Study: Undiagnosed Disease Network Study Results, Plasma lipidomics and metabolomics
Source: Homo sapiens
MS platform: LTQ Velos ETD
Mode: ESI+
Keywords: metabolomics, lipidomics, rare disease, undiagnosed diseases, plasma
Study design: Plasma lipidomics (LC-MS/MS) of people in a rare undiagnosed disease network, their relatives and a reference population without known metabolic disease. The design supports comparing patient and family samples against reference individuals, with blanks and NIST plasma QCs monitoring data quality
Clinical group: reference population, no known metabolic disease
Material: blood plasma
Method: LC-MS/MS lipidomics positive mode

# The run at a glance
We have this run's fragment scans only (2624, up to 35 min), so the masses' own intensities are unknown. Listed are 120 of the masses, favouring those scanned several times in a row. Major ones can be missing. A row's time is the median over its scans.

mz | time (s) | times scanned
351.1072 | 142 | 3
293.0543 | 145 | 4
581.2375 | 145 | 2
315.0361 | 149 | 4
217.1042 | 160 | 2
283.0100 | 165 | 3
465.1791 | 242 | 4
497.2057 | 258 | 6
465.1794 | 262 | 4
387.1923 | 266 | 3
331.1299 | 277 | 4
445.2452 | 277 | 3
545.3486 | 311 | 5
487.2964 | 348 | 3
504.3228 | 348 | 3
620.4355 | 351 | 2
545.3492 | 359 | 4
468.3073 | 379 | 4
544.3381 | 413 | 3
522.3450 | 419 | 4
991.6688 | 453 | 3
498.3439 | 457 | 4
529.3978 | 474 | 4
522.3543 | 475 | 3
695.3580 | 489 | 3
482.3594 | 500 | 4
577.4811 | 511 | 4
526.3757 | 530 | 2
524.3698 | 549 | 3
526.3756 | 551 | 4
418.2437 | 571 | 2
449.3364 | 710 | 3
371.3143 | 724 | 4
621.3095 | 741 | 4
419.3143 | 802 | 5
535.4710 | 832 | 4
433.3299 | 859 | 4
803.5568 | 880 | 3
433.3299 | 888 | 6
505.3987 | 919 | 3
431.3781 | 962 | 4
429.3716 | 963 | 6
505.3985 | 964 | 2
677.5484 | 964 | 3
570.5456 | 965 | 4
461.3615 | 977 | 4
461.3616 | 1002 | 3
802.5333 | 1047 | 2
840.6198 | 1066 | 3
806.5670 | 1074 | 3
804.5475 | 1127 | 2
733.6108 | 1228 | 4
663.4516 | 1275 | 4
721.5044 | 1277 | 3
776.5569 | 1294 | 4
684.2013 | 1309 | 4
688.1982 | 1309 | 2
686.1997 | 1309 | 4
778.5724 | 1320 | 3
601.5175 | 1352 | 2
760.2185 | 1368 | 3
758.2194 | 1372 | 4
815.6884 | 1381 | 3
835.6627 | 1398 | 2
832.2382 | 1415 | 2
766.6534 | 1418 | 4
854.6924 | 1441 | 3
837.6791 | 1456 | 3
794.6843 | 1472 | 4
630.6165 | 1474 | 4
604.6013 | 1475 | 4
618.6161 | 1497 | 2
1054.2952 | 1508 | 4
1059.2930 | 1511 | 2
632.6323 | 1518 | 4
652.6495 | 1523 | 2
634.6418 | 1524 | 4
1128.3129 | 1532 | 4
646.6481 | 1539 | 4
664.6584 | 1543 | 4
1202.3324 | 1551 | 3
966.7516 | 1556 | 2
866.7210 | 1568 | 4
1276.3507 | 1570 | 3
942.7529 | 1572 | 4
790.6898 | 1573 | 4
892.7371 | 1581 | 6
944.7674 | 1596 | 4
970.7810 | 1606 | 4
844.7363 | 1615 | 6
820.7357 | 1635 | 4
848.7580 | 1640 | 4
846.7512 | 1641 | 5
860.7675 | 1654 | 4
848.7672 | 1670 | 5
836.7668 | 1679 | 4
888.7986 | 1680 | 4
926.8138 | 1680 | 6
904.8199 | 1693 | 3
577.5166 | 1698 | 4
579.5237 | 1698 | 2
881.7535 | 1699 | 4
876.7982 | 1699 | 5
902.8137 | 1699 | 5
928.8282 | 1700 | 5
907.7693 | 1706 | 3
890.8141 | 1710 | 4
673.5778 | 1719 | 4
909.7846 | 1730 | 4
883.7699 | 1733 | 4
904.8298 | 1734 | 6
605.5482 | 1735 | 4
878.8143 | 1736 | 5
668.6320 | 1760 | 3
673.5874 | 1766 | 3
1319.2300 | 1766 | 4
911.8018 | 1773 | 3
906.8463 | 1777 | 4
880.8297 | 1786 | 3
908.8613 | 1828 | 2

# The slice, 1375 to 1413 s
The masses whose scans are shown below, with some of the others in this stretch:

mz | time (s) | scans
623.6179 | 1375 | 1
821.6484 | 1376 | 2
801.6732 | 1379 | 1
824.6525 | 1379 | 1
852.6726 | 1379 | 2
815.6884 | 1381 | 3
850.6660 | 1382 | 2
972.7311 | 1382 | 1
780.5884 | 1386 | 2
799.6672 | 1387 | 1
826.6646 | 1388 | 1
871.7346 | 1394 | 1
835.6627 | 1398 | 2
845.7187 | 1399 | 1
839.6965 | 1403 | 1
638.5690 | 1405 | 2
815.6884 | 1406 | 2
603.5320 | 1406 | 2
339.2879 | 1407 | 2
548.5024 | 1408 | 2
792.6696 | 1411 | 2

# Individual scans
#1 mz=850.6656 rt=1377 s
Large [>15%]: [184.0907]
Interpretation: Ion formula probably C50H93NO7P+. A better scan would help confirm this. Much of the strong signal is not assigned to this ion.

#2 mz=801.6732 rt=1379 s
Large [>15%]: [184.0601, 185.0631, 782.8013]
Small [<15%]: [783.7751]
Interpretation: Ion formula probably C46H92N2O6P+. The selected precursor is its M+2 isotope peak.

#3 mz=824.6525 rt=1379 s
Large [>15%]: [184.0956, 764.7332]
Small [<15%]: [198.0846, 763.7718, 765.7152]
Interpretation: Ion C48H91NO7P+, likely [M+H]+ of C48H90NO7P; structure open. A better scan would help confirm this. (p = 0.80).
Peaks: 184.0956 C9H14NO3+

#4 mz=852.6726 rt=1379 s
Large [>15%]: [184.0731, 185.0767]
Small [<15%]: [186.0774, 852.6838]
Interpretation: Probably PC O-42:5, C50H92NO7P, as [M+H]+. The selected precursor is its M+2 isotope peak. (p = 0.74)

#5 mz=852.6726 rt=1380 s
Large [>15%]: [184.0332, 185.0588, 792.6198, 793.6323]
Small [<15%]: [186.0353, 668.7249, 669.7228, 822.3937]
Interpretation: Ion formula probably C50H93NO7P+. The selected precursor is its M+2 isotope peak.

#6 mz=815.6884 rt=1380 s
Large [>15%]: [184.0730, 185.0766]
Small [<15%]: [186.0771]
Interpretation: Probably SM 42:2;O2, C47H93N2O6P, as [M+H]+. The selected precursor is its M+2 isotope peak. (p = 0.79)

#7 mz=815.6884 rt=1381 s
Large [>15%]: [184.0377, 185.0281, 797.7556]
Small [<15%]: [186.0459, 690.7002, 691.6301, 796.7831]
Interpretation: Ion formula probably C47H94N2O6P+. The selected precursor is its M+2 isotope peak.

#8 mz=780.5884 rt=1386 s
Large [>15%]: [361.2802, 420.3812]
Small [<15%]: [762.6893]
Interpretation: Ion formula probably C45H83NO7P+. A better scan would help confirm this. (p = 0.80).
Peaks: 420.3812 C27H50NO2+

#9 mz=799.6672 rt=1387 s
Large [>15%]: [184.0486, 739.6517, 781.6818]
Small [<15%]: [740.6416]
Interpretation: Probably SM 41:2;O2, C46H91N2O6P, as [M+H]+. A better scan would help confirm this. (p = 0.73)

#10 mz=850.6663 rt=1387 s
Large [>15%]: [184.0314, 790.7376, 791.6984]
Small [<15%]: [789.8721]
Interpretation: A weak lead: PC 42:3, C50H94NO8P, [M+H-H2O]+. A better scan would help confirm this. (p = 0.67)

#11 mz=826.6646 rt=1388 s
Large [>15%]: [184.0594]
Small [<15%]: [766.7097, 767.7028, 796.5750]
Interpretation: A weak lead: PC O-40:3, C48H92NO7P, [M+H]+. A better scan would help confirm this. (p = 0.64).
Peaks: 184.0594 C8H10NO4+

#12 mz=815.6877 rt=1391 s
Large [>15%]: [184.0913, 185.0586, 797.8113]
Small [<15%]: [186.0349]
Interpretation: Ion formula probably C47H94N2O6P+. The selected precursor is its M+2 isotope peak.

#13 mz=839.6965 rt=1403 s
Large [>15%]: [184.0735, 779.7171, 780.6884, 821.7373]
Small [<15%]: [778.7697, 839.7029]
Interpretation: sphingomyelin; SM 44:3;O2; C49H95N2O6P; [M+H]+. Only the total of carbons and double bonds is known.
Peaks: 184.0735 C5H15NO4P+ | 839.7029 precursor

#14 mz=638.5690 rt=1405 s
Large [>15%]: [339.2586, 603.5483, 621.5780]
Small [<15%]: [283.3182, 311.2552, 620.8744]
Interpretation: Ion formula C39H76NO5+; adduct and structure open. A better scan would help confirm this. Much of the strong signal is not assigned to this ion.

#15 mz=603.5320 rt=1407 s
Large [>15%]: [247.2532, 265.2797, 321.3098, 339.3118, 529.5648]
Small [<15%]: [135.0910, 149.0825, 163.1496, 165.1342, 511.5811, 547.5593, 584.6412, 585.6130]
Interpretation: Ion formula C39H71O4+; adduct and structure open. A better scan would help confirm this.

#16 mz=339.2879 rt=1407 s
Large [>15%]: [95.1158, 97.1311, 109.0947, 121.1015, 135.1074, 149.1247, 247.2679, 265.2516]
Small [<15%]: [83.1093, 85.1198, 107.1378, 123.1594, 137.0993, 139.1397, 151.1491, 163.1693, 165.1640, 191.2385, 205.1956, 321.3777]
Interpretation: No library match. No formula scored well. Low-mass fragments fit 165.1640 C12H21+, 121.1015 C9H13+.

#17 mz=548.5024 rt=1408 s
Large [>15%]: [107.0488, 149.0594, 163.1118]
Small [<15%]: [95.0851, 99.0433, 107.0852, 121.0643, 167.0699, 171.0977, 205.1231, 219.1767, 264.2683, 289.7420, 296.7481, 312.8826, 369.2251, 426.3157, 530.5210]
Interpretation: Likely Irganox 1076, CCCCCCCCCCCCCCCCCCOC(=O)CCc1cc(C(C)(C)C)c(O)c(C(C)(C)C)c1 or a close isomer (C35H62O3, [M+NH4]+). (p = 0.77).
Peaks: 95.0851 C7H11+ | 99.0433 C5H7O2+ | 107.0488 C7H7O+ | 107.0852 C8H11+ | 121.0643 C8H9O+ | 149.0594 C9H9O2+ | 163.1118 C11H15O+ | 167.0699 C9H11O3+ | 264.2683 C18H34N+
Ranked candidates for C35H62O3 [M+NH4]+: Irganox 1076, CCCCCCCCCCCCCCCCCCOC(=O)CCc1cc(C(C)(C)C)c(O)c(C(C)(C)C)c1: 0.38 | docosyl 3-(3-tert-butyl-4-hydroxyphenyl)propanoate, CCCCCCCCCCCCCCCCCCCCCCOC(=O)CCc1ccc(O)c(C(C)(C)C)c1: 0.13 | hexacosyl 3-(4-hydroxyphenyl)propanoate, CCCCCCCCCCCCCCCCCCCCCCCCCCOC(=O)CCc1ccc(O)cc1: 0.07 | CCCCCCCCCCCCCCC(CCC)OC(=O)CCc1cc(C(C)(C)C)c(O)c(C(C)(C)C)c1: 0.04 | CCCCCCCCCCCC(CCCCCC)OC(=O)CCc1cc(C(C)(C)C)c(O)c(C(C)(C)C)c1: 0.04 | not listed: 0.34

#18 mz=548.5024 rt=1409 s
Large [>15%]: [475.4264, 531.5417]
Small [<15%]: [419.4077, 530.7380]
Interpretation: Ion formula C35H66NO3+; adduct and structure open. A better scan would help confirm this. Much of the strong signal is not assigned to this ion.

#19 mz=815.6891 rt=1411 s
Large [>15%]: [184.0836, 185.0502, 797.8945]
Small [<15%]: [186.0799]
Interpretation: A weak lead: SM 42:2;O2, C47H93N2O6P, [M+H]+. The selected precursor is its M+2 isotope peak. (p = 0.53)

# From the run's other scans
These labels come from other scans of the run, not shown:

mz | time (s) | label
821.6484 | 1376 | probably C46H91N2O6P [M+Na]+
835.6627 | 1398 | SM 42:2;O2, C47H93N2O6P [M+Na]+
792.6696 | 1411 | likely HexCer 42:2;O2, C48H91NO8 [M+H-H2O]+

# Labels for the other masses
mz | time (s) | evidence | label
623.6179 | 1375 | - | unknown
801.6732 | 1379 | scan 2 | perhaps an isotope peak of C46H92N2O6P+
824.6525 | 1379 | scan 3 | probably C48H90NO7P [M+H]+
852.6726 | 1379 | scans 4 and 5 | perhaps an isotope peak of C50H93NO7P+
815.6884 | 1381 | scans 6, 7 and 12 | perhaps an isotope peak of C47H94N2O6P+
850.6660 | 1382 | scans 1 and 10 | tentatively PC 42:3, C50H94NO8P [M+H-H2O]+
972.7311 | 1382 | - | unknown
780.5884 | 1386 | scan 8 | tentatively C45H83NO7P+
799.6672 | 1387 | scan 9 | likely SM 41:2;O2, C46H91N2O6P [M+H]+
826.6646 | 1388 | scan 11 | tentatively PC O-40:3, C48H92NO7P [M+H]+
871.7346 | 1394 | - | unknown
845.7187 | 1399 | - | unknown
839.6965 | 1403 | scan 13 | SM 44:3;O2, C49H95N2O6P [M+H]+
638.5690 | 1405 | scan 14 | probably C39H76NO5+ (the spectrum may be mixed)
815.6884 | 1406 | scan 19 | perhaps an isotope peak of C47H94N2O6P+
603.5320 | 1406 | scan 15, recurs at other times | probably C39H71O4+ (perhaps background, or a peak's tail)
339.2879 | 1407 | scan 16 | unknown
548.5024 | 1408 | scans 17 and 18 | likely Irganox 1076 or an isomer, C35H62O3 [M+NH4]+, usually a lab contaminant